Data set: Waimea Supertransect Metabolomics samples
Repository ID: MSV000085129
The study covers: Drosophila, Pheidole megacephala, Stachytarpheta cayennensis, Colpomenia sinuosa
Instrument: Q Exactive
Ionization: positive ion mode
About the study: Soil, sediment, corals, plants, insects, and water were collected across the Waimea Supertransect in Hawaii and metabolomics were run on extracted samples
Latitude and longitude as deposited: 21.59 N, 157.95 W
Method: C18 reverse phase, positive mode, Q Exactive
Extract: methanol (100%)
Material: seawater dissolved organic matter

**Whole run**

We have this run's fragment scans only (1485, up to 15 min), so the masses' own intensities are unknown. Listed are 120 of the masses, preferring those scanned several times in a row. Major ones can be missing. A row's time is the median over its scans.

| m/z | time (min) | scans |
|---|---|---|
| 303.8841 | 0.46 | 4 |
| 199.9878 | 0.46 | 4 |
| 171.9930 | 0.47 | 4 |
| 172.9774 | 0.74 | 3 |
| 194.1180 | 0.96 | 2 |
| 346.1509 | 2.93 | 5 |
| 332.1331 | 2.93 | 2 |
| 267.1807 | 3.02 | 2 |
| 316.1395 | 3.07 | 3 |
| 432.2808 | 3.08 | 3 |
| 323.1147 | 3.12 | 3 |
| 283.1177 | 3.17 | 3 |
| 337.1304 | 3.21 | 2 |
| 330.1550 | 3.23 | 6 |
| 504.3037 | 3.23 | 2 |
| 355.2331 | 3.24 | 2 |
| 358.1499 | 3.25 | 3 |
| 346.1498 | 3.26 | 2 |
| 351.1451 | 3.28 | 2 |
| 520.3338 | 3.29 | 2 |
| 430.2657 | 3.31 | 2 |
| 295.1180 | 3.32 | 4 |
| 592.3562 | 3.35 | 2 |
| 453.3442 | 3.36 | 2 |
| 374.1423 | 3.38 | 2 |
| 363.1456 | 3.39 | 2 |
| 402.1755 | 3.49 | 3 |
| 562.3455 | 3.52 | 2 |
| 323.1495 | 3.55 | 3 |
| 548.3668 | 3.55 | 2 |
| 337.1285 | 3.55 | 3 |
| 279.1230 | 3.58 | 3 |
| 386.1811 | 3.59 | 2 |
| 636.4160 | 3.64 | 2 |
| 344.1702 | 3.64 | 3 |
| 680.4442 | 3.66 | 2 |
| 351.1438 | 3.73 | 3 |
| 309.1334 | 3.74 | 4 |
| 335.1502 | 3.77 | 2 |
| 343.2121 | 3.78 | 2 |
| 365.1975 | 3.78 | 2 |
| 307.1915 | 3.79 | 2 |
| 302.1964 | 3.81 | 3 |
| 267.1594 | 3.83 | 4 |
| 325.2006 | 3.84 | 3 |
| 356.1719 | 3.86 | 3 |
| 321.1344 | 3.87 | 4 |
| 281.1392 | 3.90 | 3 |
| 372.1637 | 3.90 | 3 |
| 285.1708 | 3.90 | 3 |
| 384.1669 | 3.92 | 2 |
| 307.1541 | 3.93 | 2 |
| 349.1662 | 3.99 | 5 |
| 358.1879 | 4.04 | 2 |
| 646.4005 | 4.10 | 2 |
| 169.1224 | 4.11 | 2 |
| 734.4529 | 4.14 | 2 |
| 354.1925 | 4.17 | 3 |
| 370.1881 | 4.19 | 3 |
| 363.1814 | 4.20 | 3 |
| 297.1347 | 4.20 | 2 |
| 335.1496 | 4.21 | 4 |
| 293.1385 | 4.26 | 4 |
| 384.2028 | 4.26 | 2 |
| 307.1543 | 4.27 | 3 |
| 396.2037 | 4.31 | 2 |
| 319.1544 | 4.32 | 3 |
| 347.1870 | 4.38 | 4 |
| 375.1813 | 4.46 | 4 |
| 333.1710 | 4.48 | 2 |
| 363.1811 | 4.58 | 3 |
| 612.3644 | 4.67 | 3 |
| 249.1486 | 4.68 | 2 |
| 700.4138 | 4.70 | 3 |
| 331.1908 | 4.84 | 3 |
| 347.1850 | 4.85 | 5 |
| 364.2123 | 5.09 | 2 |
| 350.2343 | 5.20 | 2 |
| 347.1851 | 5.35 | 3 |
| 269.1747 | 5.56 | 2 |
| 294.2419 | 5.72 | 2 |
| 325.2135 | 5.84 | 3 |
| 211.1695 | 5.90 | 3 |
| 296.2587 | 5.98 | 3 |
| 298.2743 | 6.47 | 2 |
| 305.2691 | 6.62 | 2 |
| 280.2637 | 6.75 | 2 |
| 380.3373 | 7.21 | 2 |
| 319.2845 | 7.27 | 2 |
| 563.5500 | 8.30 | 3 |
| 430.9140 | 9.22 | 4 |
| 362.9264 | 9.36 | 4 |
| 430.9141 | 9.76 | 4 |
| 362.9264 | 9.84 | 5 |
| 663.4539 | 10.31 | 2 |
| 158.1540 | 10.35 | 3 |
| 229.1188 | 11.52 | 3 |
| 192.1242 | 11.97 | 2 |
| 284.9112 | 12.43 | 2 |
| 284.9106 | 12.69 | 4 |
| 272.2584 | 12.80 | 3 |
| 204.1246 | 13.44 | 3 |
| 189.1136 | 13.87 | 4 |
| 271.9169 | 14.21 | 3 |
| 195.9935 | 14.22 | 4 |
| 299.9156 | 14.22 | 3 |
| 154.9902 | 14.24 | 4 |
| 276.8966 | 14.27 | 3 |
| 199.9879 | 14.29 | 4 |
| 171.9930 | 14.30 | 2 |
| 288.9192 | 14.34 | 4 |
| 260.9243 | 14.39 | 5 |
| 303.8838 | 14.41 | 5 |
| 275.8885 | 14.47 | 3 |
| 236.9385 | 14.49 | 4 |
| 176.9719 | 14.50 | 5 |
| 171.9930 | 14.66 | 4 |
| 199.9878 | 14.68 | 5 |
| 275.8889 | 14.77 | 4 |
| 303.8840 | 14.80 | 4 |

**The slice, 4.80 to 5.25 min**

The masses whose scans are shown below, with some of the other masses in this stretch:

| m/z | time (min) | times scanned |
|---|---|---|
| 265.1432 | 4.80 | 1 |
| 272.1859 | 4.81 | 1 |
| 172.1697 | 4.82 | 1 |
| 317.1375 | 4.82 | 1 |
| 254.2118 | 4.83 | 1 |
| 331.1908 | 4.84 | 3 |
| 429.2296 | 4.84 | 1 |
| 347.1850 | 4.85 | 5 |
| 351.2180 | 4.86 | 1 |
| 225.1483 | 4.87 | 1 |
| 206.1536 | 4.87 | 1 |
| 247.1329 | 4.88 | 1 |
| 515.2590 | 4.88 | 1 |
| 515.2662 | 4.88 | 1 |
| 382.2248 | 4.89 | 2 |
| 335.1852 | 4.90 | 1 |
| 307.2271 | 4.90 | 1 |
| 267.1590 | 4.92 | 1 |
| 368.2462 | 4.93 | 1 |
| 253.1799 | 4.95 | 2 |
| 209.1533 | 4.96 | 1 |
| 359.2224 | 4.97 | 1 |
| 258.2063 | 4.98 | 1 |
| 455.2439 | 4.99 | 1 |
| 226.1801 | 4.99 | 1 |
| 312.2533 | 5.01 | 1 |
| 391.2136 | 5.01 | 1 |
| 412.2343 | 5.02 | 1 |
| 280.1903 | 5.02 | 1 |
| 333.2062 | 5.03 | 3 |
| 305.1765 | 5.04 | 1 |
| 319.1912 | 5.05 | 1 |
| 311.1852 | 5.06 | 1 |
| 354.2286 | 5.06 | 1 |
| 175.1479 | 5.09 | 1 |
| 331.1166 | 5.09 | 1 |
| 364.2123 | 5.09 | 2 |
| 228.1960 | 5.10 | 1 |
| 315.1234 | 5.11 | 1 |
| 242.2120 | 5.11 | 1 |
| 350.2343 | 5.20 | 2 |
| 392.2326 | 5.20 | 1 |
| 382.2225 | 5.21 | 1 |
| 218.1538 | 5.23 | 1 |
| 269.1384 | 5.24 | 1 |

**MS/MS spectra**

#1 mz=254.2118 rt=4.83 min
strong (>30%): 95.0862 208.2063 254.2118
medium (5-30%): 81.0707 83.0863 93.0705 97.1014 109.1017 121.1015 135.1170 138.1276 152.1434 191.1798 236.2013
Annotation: The ion is C15H28NO2+.
Peak formulas, by exact mass:
- m/z 81.0707 C6H9+ loss of C9H19NO2
- m/z 83.0863 C6H11+ loss of C9H17NO2
- m/z 93.0705 C7H9+ loss of C8H19NO2
- m/z 95.0862 C7H11+ loss of C8H17NO2
- m/z 97.1014 C7H13+ loss of C8H15NO2
- m/z 109.1017 C8H13+ loss of C7H15NO2
- m/z 121.1015 C9H13+ loss of C6H15NO2
- m/z 135.1170 C10H15+ loss of C5H13NO2
- m/z 138.1276 C9H16N+ loss of C6H12O2
- m/z 152.1434 C10H18N+ loss of C5H10O2
- m/z 191.1798 C14H23+ loss of CH5NO2
- m/z 208.2063 C14H26N+ loss of CH2O2
- m/z 236.2013 C15H26NO+ loss of H2O
- m/z 254.2118 C15H28NO2+ precursor

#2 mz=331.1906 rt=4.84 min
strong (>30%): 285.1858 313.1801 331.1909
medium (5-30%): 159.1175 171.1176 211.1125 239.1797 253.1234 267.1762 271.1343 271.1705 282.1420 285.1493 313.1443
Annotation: The ion is C20H27O4+.
Peak formulas, by exact mass:
- m/z 159.1175 C12H15+ loss of C8H12O4
- m/z 171.1176 C13H15+ loss of C7H12O4
- m/z 211.1125 C15H15O+ loss of C5H12O3
- m/z 239.1797 C18H23+ loss of C2H4O4
- m/z 253.1234 C17H17O2+
- m/z 267.1762 C19H23O+ loss of CH2O2 + H2O
- m/z 271.1343 C17H19O3+ loss of C3H8O
- m/z 271.1705 C18H23O2+ loss of C2H4O2
- m/z 285.1493 C18H21O3+ loss of C2H6O
- m/z 285.1858 C19H25O2+ loss of CH2O2
- m/z 313.1801 C20H25O3+ loss of H2O
- m/z 331.1909 C20H27O4+ precursor

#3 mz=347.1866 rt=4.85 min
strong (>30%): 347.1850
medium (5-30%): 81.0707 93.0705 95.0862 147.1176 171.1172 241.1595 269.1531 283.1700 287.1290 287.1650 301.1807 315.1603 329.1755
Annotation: Tentative composition C20H27O5+.
Peak formulas, by exact mass:
- m/z 81.0707 C6H9+
- m/z 93.0705 C7H9+
- m/z 95.0862 C7H11+
- m/z 147.1176 C11H15+
- m/z 171.1172 C13H15+ loss of C7H12O5
- m/z 241.1595 C17H21O+ loss of C3H6O4
- m/z 283.1700 C19H23O2+ loss of CH2O2 + H2O
- m/z 287.1290 C17H19O4+ loss of C3H8O
- m/z 287.1650 C18H23O3+ loss of C2H4O2
- m/z 301.1807 C19H25O3+ loss of CH2O2
- m/z 315.1603 C19H23O4+ loss of CH4O
- m/z 329.1755 C20H25O4+ loss of H2O
- m/z 347.1850 C20H27O5+ precursor

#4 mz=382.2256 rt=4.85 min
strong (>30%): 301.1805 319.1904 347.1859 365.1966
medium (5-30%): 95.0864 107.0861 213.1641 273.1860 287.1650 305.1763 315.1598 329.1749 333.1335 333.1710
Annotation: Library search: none. No formula scored well. By mass alone: 107.0861 C8H11+, 95.0864 C7H11+.

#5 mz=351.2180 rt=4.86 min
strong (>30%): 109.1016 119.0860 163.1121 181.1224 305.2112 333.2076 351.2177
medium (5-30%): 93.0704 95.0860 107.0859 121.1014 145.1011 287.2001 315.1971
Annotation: Ion C20H31O5+, likely [M+H]+ of C20H30O5; structure open.
Peak formulas, by exact mass:
- m/z 93.0704 C7H9+
- m/z 95.0860 C7H11+
- m/z 107.0859 C8H11+
- m/z 109.1016 C8H13+
- m/z 119.0860 C9H11+
- m/z 121.1014 C9H13+
- m/z 145.1011 C11H13+
- m/z 163.1121 C11H15O+ loss of C9H16O4
- m/z 181.1224 C11H17O2+ loss of C9H14O3
- m/z 305.2112 C19H29O3+ loss of CH2O2
- m/z 315.1971 C20H27O3+ loss of 2 H2O
- m/z 333.2076 C20H29O4+ loss of H2O
- m/z 351.2177 C20H31O5+ precursor

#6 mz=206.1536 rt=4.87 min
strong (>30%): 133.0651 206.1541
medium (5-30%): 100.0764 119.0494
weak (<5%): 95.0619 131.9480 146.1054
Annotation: Ion C13H20NO+, likely [M+H]+ of C13H19NO; structure open. Likely class: Benzene and substituted derivatives.
Peak formulas, by exact mass:
- m/z 100.0764 C5H10NO+ loss of C8H10
- m/z 119.0494 C8H7O+ loss of C5H13N
- m/z 133.0651 C9H9O+ loss of C4H11N
- m/z 206.1541 C13H20NO+ precursor

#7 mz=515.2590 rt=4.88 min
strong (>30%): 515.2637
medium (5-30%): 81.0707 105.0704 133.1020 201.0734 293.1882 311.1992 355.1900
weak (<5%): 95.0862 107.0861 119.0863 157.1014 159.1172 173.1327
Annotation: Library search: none. No formula scored well. By mass alone: 173.1327 C13H17+, 159.1172 C12H15+, 157.1014 C12H13+, 133.1020 C10H13+, 119.0863 C9H11+, 107.0861 C8H11+, 105.0704 C8H9+, 95.0862 C7H11+, 81.0707 C6H9+.

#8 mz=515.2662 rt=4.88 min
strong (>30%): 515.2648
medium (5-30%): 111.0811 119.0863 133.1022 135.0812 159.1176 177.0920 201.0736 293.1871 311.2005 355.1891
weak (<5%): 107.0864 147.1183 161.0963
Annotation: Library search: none. No formula scored well. By mass alone: 159.1176 C12H15+, 135.0812 C9H11O+, 133.1022 C10H13+, 119.0863 C9H11+, 111.0811 C7H11O+, 107.0864 C8H11+.

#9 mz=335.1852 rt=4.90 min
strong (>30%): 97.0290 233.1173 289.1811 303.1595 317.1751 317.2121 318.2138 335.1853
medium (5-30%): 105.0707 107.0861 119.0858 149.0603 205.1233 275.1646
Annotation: The ion is C19H27O5+.
Peak formulas, by exact mass:
- m/z 97.0290 C5H5O2+
- m/z 105.0707 C8H9+
- m/z 107.0861 C8H11+
- m/z 119.0858 C9H11+
- m/z 149.0603 C9H9O2+ loss of C10H18O3
- m/z 205.1233 C13H17O2+ loss of C6H10O3
- m/z 233.1173 C14H17O3+ loss of C5H10O2
- m/z 275.1646 C17H23O3+ loss of C2H4O2
- m/z 289.1811 C18H25O3+ loss of CH2O2
- m/z 303.1595 C18H23O4+ loss of CH4O
- m/z 317.1751 C19H25O4+ loss of H2O
- m/z 335.1853 C19H27O5+ precursor

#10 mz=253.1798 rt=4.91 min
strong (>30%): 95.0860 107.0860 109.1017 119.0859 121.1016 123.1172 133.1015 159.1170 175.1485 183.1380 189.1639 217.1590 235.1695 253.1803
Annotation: Ion C15H25O3+, likely [M+H]+ of C15H24O3; structure open.
Peak formulas, by exact mass:
- m/z 95.0860 C7H11+ loss of C8H14O3
- m/z 107.0860 C8H11+ loss of C7H14O3
- m/z 109.1017 C8H13+ loss of C7H12O3
- m/z 119.0859 C9H11+ loss of C6H14O3
- m/z 121.1016 C9H13+ loss of C6H12O3
- m/z 123.1172 C9H15+ loss of C6H10O3
- m/z 133.1015 C10H13+ loss of C5H12O3
- m/z 159.1170 C12H15+
- m/z 175.1485 C13H19+ loss of C2H6O3
- m/z 183.1380 C11H19O2+ loss of C4H6O
- m/z 189.1639 C14H21+ loss of CH2O2 + H2O
- m/z 217.1590 C15H21O+ loss of 2 H2O
- m/z 235.1695 C15H23O2+ loss of H2O
- m/z 253.1803 C15H25O3+ precursor
Chance of each structure for C15H24O3 [M+H]+:
- 7-methylidene-10-oxo-4-propan-2-ylundec-5-enoic acid, C=C(C=CC(CCC(=O)O)C(C)C)CCC(C)=O, p=0.20
- CC1CCC2C(C)(C)OC3OC4(C)CCC1C32O4, p=0.13
- none of these, p=0.67

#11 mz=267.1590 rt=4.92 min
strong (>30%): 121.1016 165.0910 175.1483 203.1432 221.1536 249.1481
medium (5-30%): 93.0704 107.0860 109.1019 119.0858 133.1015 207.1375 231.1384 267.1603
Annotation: The ion is C15H23O4+. Likely class: Prenol lipids.
Peak formulas, by exact mass:
- m/z 93.0704 C7H9+ loss of C8H14O4
- m/z 107.0860 C8H11+ loss of C7H12O4
- m/z 109.1019 C8H13+ loss of C7H10O4
- m/z 119.0858 C9H11+ loss of C6H12O4
- m/z 121.1016 C9H13+ loss of C6H10O4
- m/z 133.1015 C10H13+ loss of C5H10O4
- m/z 165.0910 C10H13O2+ loss of C5H10O2
- m/z 175.1483 C13H19+ loss of C2H4O4
- m/z 203.1432 C14H19O+ loss of CH2O2 + H2O
- m/z 221.1536 C14H21O2+ loss of CH2O2
- m/z 231.1384 C15H19O2+ loss of 2 H2O
- m/z 267.1603 C15H23O4+ precursor

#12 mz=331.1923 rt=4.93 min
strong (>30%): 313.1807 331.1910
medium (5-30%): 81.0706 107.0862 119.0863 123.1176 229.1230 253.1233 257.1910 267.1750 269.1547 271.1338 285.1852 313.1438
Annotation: Tentative composition C20H27O4+. A better scan would help confirm this.
Peak formulas, by exact mass:
- m/z 81.0706 C6H9+
- m/z 107.0862 C8H11+
- m/z 119.0863 C9H11+
- m/z 123.1176 C9H15+
- m/z 229.1230 C15H17O2+ loss of C5H10O2
- m/z 253.1233 C17H17O2+
- m/z 257.1910 C18H25O+ loss of C2H2O3
- m/z 267.1750 C19H23O+ loss of CH2O2 + H2O
- m/z 269.1547 C18H21O2+ loss of C2H6O2
- m/z 271.1338 C17H19O3+ loss of C3H8O
- m/z 285.1852 C19H25O2+ loss of CH2O2
- m/z 313.1807 C20H25O3+ loss of H2O
- m/z 331.1910 C20H27O4+ precursor

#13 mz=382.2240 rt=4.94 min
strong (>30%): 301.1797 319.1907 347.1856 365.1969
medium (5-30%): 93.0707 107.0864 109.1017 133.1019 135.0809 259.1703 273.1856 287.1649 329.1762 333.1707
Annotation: Ion C20H32NO6+, likely [M+NH4]+ of C20H28O6; structure open.
Peak formulas, by exact mass:
- m/z 93.0707 C7H9+
- m/z 107.0864 C8H11+
- m/z 109.1017 C8H13+
- m/z 133.1019 C10H13+
- m/z 135.0809 C9H11O+
- m/z 259.1703 C17H23O2+ loss of C3H9NO4
- m/z 273.1856 C18H25O2+ loss of C2H7NO4
- m/z 287.1649 C18H23O3+
- m/z 319.1907 C19H27O4+ loss of CH5NO2
- m/z 329.1762 C20H25O4+ loss of 2 H2O + NH3
- m/z 333.1707 C19H25O5+
- m/z 347.1856 C20H27O5+ loss of H2O + NH3
- m/z 365.1969 C20H29O6+ loss of NH3

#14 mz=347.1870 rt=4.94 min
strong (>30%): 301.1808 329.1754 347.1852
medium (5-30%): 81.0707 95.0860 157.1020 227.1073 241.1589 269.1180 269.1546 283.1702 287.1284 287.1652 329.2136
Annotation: The ion is C20H27O5+.
Peak formulas, by exact mass:
- m/z 81.0707 C6H9+
- m/z 95.0860 C7H11+
- m/z 157.1020 C12H13+ loss of C8H14O5
- m/z 227.1073 C15H15O2+ loss of C5H12O3
- m/z 241.1589 C17H21O+ loss of C3H6O4
- m/z 269.1180 C17H17O3+
- m/z 269.1546 C18H21O2+ loss of C2H6O3
- m/z 283.1702 C19H23O2+ loss of CH2O2 + H2O
- m/z 287.1284 C17H19O4+ loss of C3H8O
- m/z 287.1652 C18H23O3+ loss of C2H4O2
- m/z 301.1808 C19H25O3+ loss of CH2O2
- m/z 329.1754 C20H25O4+ loss of H2O
- m/z 347.1852 C20H27O5+ precursor

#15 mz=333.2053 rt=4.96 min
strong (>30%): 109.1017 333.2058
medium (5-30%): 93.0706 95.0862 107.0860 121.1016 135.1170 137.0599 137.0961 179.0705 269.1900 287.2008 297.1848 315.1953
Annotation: The ion is C20H29O4+.
Peak formulas, by exact mass:
- m/z 93.0706 C7H9+
- m/z 95.0862 C7H11+
- m/z 107.0860 C8H11+
- m/z 109.1017 C8H13+
- m/z 121.1016 C9H13+
- m/z 135.1170 C10H15+ loss of C10H14O4
- m/z 137.0599 C8H9O2+ loss of C12H20O2
- m/z 137.0961 C9H13O+ loss of C11H16O3
- m/z 179.0705 C10H11O3+ loss of C10H18O
- m/z 269.1900 C19H25O+ loss of CH2O2 + H2O
- m/z 287.2008 C19H27O2+ loss of CH2O2
- m/z 333.2058 C20H29O4+ precursor

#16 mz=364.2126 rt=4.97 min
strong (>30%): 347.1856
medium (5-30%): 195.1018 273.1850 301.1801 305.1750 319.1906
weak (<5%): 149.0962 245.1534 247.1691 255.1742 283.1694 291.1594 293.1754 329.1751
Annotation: Ion C20H30NO5+, likely [M+NH4]+ of C20H26O5; structure open.
Peak formulas, by exact mass:
- m/z 195.1018 C11H15O3+ loss of C9H15NO2
- m/z 273.1850 C18H25O2+ loss of C2H5NO3
- m/z 293.1754 C17H25O4+ loss of C3H5NO
- m/z 301.1801 C19H25O3+ loss of CH5NO2
- m/z 305.1750 C18H25O4+ loss of C2H5NO
- m/z 319.1906 C19H27O4+ loss of CH3NO
- m/z 347.1856 C20H27O5+ loss of NH3

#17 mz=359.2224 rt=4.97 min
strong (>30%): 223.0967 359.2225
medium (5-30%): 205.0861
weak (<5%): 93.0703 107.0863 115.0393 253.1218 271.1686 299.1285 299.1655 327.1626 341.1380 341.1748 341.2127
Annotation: The ion is C22H31O4+.
Peak formulas, by exact mass:
- m/z 205.0861 C12H13O3+ loss of C10H18O
- m/z 223.0967 C12H15O4+ loss of C10H16
- m/z 299.1655 C19H23O3+ loss of C3H8O
- m/z 341.2127 C22H29O3+ loss of H2O
- m/z 359.2225 C22H31O4+ precursor

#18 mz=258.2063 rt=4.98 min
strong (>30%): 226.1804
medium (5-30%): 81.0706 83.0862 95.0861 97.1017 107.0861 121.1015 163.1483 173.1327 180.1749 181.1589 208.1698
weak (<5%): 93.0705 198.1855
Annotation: Ion C14H28NO3+, likely [M+H]+ of C14H27NO3; structure open. Likely class: Fatty Acyls.
Peak formulas, by exact mass:
- m/z 81.0706 C6H9+ loss of C8H19NO3
- m/z 83.0862 C6H11+ loss of C8H17NO3
- m/z 93.0705 C7H9+
- m/z 95.0861 C7H11+ loss of C7H17NO3
- m/z 97.1017 C7H13+ loss of C7H15NO3
- m/z 107.0861 C8H11+
- m/z 121.1015 C9H13+
- m/z 163.1483 C12H19+
- m/z 173.1327 C13H17+
- m/z 180.1749 C12H22N+ loss of C2H6O3
- m/z 181.1589 C12H21O+ loss of C2H7NO2
- m/z 208.1698 C13H22NO+
- m/z 226.1804 C13H24NO2+ loss of CH4O
Chance of each structure for C14H27NO3 [M+H]+:
- COC(=O)CCCCCCCCCCCC(N)=O (in silico), p=0.09
- 14-amino-14-oxotetradecanoic acid, NC(=O)CCCCCCCCCCCCC(=O)O (in silico), p=0.03
- none of these, p=0.88

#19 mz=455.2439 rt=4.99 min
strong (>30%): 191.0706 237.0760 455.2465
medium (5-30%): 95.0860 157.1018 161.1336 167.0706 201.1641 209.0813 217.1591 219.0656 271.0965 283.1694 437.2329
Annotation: The ion is best explained as C27H35O6+.
Peak formulas, by exact mass:
- m/z 95.0860 C7H11+
- m/z 157.1018 C12H13+
- m/z 161.1336 C12H17+
- m/z 167.0706 C9H11O3+
- m/z 191.0706 C11H11O3+
- m/z 201.1641 C15H21+
- m/z 209.0813 C11H13O4+
- m/z 217.1591 C15H21O+
- m/z 219.0656 C12H11O4+
- m/z 237.0760 C12H13O5+
- m/z 271.0965 C16H15O4+ loss of C11H20O2
- m/z 283.1694 C19H23O2+ loss of C8H12O4
- m/z 437.2329 C27H33O5+ loss of H2O
- m/z 455.2465 C27H35O6+ precursor

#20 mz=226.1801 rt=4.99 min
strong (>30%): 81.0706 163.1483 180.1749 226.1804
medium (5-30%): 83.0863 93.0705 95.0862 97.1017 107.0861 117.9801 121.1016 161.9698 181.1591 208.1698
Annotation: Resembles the [M+H-H2O]+ spectrum of Brassylic acid (O=C(O)CCCCCCCCCCCC(=O)O, m/z 227.1642); the precursor differs by +HN -O. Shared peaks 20, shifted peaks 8. That gives C13H24NO2+. The link is tentative.
Peak formulas, by exact mass:
- m/z 81.0706 C6H9+ loss of C7H15NO2
- m/z 83.0863 C6H11+ loss of C7H13NO2
- m/z 93.0705 C7H9+ loss of C6H15NO2
- m/z 95.0862 C7H11+ loss of C6H13NO2
- m/z 97.1017 C7H13+ loss of C6H11NO2
- m/z 107.0861 C8H11+ loss of C5H13NO2
- m/z 121.1016 C9H13+ loss of C4H11NO2
- m/z 163.1483 C12H19+ loss of CH5NO2
- m/z 180.1749 C12H22N+ loss of CH2O2
- m/z 181.1591 C12H21O+ loss of CH3NO
- m/z 208.1698 C13H22NO+ loss of H2O
- m/z 226.1804 C13H24NO2+ precursor

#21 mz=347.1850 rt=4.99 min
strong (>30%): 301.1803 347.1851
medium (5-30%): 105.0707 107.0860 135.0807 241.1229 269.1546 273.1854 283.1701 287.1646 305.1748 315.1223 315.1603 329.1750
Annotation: The ion is C20H27O5+.
Peak formulas, by exact mass:
- m/z 105.0707 C8H9+
- m/z 107.0860 C8H11+
- m/z 135.0807 C9H11O+
- m/z 241.1229 C16H17O2+ loss of C4H10O3
- m/z 269.1546 C18H21O2+ loss of C2H6O3
- m/z 273.1854 C18H25O2+ loss of C2H2O3
- m/z 283.1701 C19H23O2+ loss of CH2O2 + H2O
- m/z 287.1646 C18H23O3+ loss of C2H4O2
- m/z 301.1803 C19H25O3+ loss of CH2O2
- m/z 305.1748 C18H25O4+ loss of C2H2O
- m/z 315.1603 C19H23O4+ loss of CH4O
- m/z 329.1750 C20H25O4+ loss of H2O
- m/z 347.1851 C20H27O5+ precursor

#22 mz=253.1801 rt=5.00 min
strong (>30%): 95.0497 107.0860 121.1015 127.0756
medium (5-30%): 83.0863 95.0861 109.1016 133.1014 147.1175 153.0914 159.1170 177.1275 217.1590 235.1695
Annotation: Ion C15H25O3+, likely [M+H]+ of C15H24O3; structure open.
Peak formulas, by exact mass:
- m/z 83.0863 C6H11+ loss of C9H14O3
- m/z 95.0497 C6H7O+ loss of C9H18O2
- m/z 95.0861 C7H11+ loss of C8H14O3
- m/z 107.0860 C8H11+ loss of C7H14O3
- m/z 109.1016 C8H13+ loss of C7H12O3
- m/z 121.1015 C9H13+ loss of C6H12O3
- m/z 127.0756 C7H11O2+ loss of C8H14O
- m/z 133.1014 C10H13+ loss of C5H12O3
- m/z 147.1175 C11H15+ loss of C4H10O3
- m/z 153.0914 C9H13O2+ loss of C6H12O
- m/z 159.1170 C12H15+
- m/z 177.1275 C12H17O+ loss of C3H8O2
- m/z 217.1590 C15H21O+ loss of 2 H2O
- m/z 235.1695 C15H23O2+ loss of H2O

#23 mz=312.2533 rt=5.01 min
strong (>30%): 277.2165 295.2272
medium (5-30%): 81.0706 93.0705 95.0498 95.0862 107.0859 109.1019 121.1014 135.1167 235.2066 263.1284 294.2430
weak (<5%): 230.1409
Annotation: The ion is C18H34NO3+.
Peak formulas, by exact mass:
- m/z 81.0706 C6H9+
- m/z 93.0705 C7H9+
- m/z 95.0498 C6H7O+
- m/z 95.0862 C7H11+
- m/z 107.0859 C8H11+
- m/z 109.1019 C8H13+
- m/z 121.1014 C9H13+ loss of C9H21NO3
- m/z 135.1167 C10H15+ loss of C8H19NO3
- m/z 235.2066 C16H27O+ loss of C2H7NO2
- m/z 277.2165 C18H29O2+ loss of H2O + NH3
- m/z 294.2430 C18H32NO2+ loss of H2O
- m/z 295.2272 C18H31O3+ loss of NH3

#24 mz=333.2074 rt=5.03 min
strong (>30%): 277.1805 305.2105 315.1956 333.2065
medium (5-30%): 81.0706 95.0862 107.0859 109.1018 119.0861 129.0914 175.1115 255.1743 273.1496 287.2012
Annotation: The ion is C20H29O4+.
Peak formulas, by exact mass:
- m/z 81.0706 C6H9+
- m/z 95.0862 C7H11+
- m/z 107.0859 C8H11+
- m/z 109.1018 C8H13+
- m/z 119.0861 C9H11+
- m/z 129.0914 C7H13O2+
- m/z 255.1743 C18H23O+ loss of C2H6O3
- m/z 273.1496 C17H21O3+ loss of C3H8O
- m/z 277.1805 C17H25O3+ loss of C3H4O
- m/z 287.2012 C19H27O2+ loss of CH2O2
- m/z 315.1956 C20H27O3+ loss of H2O
- m/z 333.2065 C20H29O4+ precursor

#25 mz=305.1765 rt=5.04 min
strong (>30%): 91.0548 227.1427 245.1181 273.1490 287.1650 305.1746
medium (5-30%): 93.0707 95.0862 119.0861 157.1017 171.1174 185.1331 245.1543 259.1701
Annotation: The ion is C18H25O4+.
Peak formulas, by exact mass:
- m/z 91.0548 C7H7+
- m/z 93.0707 C7H9+
- m/z 95.0862 C7H11+
- m/z 119.0861 C9H11+ loss of C9H14O4
- m/z 157.1017 C12H13+ loss of C6H12O4
- m/z 171.1174 C13H15+ loss of C5H10O4
- m/z 185.1331 C14H17+ loss of C4H8O4
- m/z 245.1181 C15H17O3+ loss of C3H8O
- m/z 245.1543 C16H21O2+ loss of C2H4O2
- m/z 259.1701 C17H23O2+ loss of CH2O2
- m/z 273.1490 C17H21O3+ loss of CH4O
- m/z 287.1650 C18H23O3+ loss of H2O
- m/z 305.1746 C18H25O4+ precursor

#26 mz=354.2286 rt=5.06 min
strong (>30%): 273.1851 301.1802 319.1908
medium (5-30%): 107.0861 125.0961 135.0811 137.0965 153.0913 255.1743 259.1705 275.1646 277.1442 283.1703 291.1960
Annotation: Tentative composition C19H32NO5+.
Peak formulas, by exact mass:
- m/z 107.0861 C8H11+
- m/z 125.0961 C8H13O+
- m/z 135.0811 C9H11O+
- m/z 137.0965 C9H13O+
- m/z 153.0913 C9H13O2+
- m/z 255.1743 C18H23O+
- m/z 259.1705 C17H23O2+
- m/z 273.1851 C18H25O2+
- m/z 275.1646 C17H23O3+
- m/z 277.1442 C16H21O4+
- m/z 283.1703 C19H23O2+
- m/z 291.1960 C18H27O3+ loss of CH5NO2
- m/z 301.1802 C19H25O3+ loss of 2 H2O + NH3
- m/z 319.1908 C19H27O4+ loss of H2O + NH3

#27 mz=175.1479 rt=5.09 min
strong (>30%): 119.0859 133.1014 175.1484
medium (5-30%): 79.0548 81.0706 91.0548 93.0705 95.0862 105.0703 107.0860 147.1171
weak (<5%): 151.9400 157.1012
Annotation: The ion is C13H19+. Possibly formed in the source.
Peak formulas, by exact mass:
- m/z 79.0548 C6H7+ loss of C7H12
- m/z 81.0706 C6H9+ loss of C7H10
- m/z 91.0548 C7H7+ loss of C6H12
- m/z 93.0705 C7H9+ loss of C6H10
- m/z 95.0862 C7H11+ loss of C6H8
- m/z 105.0703 C8H9+ loss of C5H10
- m/z 107.0860 C8H11+ loss of C5H8
- m/z 119.0859 C9H11+ loss of C4H8
- m/z 133.1014 C10H13+ loss of C3H6
- m/z 147.1171 C11H15+ loss of C2H4
- m/z 175.1484 C13H19+ precursor

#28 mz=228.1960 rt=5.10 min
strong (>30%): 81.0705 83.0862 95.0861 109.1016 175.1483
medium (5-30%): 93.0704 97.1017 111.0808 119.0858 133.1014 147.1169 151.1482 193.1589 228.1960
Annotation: The ion is C13H26NO2+. Likely class: Fatty Acyls.
Peak formulas, by exact mass:
- m/z 81.0705 C6H9+ loss of C7H17NO2
- m/z 83.0862 C6H11+ loss of C7H15NO2
- m/z 93.0704 C7H9+
- m/z 95.0861 C7H11+ loss of C6H15NO2
- m/z 97.1017 C7H13+ loss of C6H13NO2
- m/z 109.1016 C8H13+ loss of C5H13NO2
- m/z 111.0808 C7H11O+ loss of C6H15NO
- m/z 119.0858 C9H11+
- m/z 133.1014 C10H13+
- m/z 147.1169 C11H15+
- m/z 151.1482 C11H19+ loss of C2H7NO2
- m/z 175.1483 C13H19+ loss of 2 H2O + NH3
- m/z 193.1589 C13H21O+ loss of H2O + NH3
- m/z 228.1960 C13H26NO2+ precursor

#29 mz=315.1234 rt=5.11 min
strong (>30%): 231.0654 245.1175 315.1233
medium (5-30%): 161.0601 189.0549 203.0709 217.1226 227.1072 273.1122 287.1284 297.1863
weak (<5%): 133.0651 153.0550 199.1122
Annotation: Tentative composition C18H19O5+.
Peak formulas, by exact mass:
- m/z 133.0651 C9H9O+ loss of C9H10O4
- m/z 153.0550 C8H9O3+ loss of C10H10O2
- m/z 161.0601 C10H9O2+ loss of C8H10O3
- m/z 189.0549 C11H9O3+ loss of C7H10O2
- m/z 199.1122 C14H15O+ loss of C4H4O4
- m/z 203.0709 C12H11O3+ loss of C6H8O2
- m/z 217.1226 C14H17O2+ loss of C4H2O3
- m/z 227.1072 C15H15O2+ loss of C3H4O3
- m/z 231.0654 C13H11O4+ loss of C5H8O
- m/z 245.1175 C15H17O3+ loss of C3H2O2
- m/z 273.1122 C16H17O4+ loss of C2H2O
- m/z 287.1284 C17H19O4+ loss of CO
- m/z 315.1233 C18H19O5+ precursor
Chance of each structure for C18H18O5 [M+H]+:
- CCC(C)C(=O)C1=C2C3=COC(C)=CC3=CC(=O)C2(C)OC1=O, p=0.10
- none of these, p=0.90

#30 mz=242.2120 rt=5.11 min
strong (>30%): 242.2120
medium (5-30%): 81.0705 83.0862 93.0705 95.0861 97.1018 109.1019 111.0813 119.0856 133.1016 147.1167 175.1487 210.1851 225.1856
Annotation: The ion is C14H28NO2+.
Peak formulas, by exact mass:
- m/z 81.0705 C6H9+ loss of C8H19NO2
- m/z 83.0862 C6H11+ loss of C8H17NO2
- m/z 93.0705 C7H9+
- m/z 95.0861 C7H11+ loss of C7H17NO2
- m/z 97.1018 C7H13+ loss of C7H15NO2
- m/z 109.1019 C8H13+ loss of C6H15NO2
- m/z 111.0813 C7H11O+ loss of C7H17NO
- m/z 119.0856 C9H11+
- m/z 133.1016 C10H13+
- m/z 147.1167 C11H15+
- m/z 175.1487 C13H19+
- m/z 225.1856 C14H25O2+ loss of NH3
- m/z 242.2120 C14H28NO2+ precursor

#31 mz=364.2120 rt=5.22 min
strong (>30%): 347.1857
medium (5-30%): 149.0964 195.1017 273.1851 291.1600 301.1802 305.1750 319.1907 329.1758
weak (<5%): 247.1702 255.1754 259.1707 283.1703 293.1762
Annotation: Ion C20H30NO5+, likely [M+NH4]+ of C20H26O5; structure open.
Peak formulas, by exact mass:
- m/z 149.0964 C10H13O+
- m/z 195.1017 C11H15O3+ loss of C9H15NO2
- m/z 273.1851 C18H25O2+ loss of C2H5NO3
- m/z 283.1703 C19H23O2+
- m/z 291.1600 C17H23O4+ loss of C3H7NO
- m/z 301.1802 C19H25O3+ loss of CH5NO2
- m/z 305.1750 C18H25O4+ loss of C2H5NO
- m/z 319.1907 C19H27O4+ loss of CH3NO
- m/z 329.1758 C20H25O4+ loss of H2O + NH3
- m/z 347.1857 C20H27O5+ loss of NH3

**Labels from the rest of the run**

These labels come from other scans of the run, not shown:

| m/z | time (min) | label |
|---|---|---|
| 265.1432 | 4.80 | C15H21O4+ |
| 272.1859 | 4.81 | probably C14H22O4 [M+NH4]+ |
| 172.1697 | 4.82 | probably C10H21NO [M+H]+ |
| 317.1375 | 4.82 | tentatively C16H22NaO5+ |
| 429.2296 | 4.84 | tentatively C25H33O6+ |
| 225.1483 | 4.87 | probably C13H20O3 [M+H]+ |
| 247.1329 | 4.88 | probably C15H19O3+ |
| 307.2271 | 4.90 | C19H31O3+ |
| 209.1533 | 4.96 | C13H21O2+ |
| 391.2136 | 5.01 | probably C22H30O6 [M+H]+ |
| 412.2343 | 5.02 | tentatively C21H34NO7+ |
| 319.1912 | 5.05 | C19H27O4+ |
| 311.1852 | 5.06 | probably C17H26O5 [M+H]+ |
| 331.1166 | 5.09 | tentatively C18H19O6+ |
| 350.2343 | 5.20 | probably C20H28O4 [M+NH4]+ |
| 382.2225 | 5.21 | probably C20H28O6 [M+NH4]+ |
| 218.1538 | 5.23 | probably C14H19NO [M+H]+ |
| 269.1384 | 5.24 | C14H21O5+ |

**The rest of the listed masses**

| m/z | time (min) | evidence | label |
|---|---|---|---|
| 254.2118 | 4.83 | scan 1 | C15H28NO2+ |
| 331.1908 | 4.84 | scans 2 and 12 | C20H27O4+ |
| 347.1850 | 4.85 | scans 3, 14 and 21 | tentatively C20H27O5+ |
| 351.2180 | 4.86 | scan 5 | probably C20H30O5 [M+H]+ |
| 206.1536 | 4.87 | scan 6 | probably C13H19NO [M+H]+ |
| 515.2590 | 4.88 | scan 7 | unlabelled |
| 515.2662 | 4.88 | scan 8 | unlabelled |
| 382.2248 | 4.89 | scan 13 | probably C20H28O6 [M+NH4]+ |
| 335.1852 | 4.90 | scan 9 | C19H27O5+ |
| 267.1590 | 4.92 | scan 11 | C15H23O4+ |
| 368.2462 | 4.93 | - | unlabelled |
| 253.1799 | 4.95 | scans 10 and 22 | probably C15H24O3 [M+H]+ |
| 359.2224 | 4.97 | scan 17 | C22H31O4+ |
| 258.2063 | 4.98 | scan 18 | probably C14H27NO3 [M+H]+ |
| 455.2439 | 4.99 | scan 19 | C27H35O6+ |
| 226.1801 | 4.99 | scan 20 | C13H24NO2+ |
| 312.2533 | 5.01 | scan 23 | C18H34NO3+ |
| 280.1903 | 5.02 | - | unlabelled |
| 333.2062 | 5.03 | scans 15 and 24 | C20H29O4+ |
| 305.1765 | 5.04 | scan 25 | C18H25O4+ |
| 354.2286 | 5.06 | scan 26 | tentatively C19H32NO5+ |
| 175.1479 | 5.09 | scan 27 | C13H19+ |
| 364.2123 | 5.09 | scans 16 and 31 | probably C20H26O5 [M+NH4]+ |
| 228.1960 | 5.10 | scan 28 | C13H26NO2+ |
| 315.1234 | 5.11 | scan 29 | tentatively C18H19O5+ |
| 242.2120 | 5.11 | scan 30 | C14H28NO2+ |
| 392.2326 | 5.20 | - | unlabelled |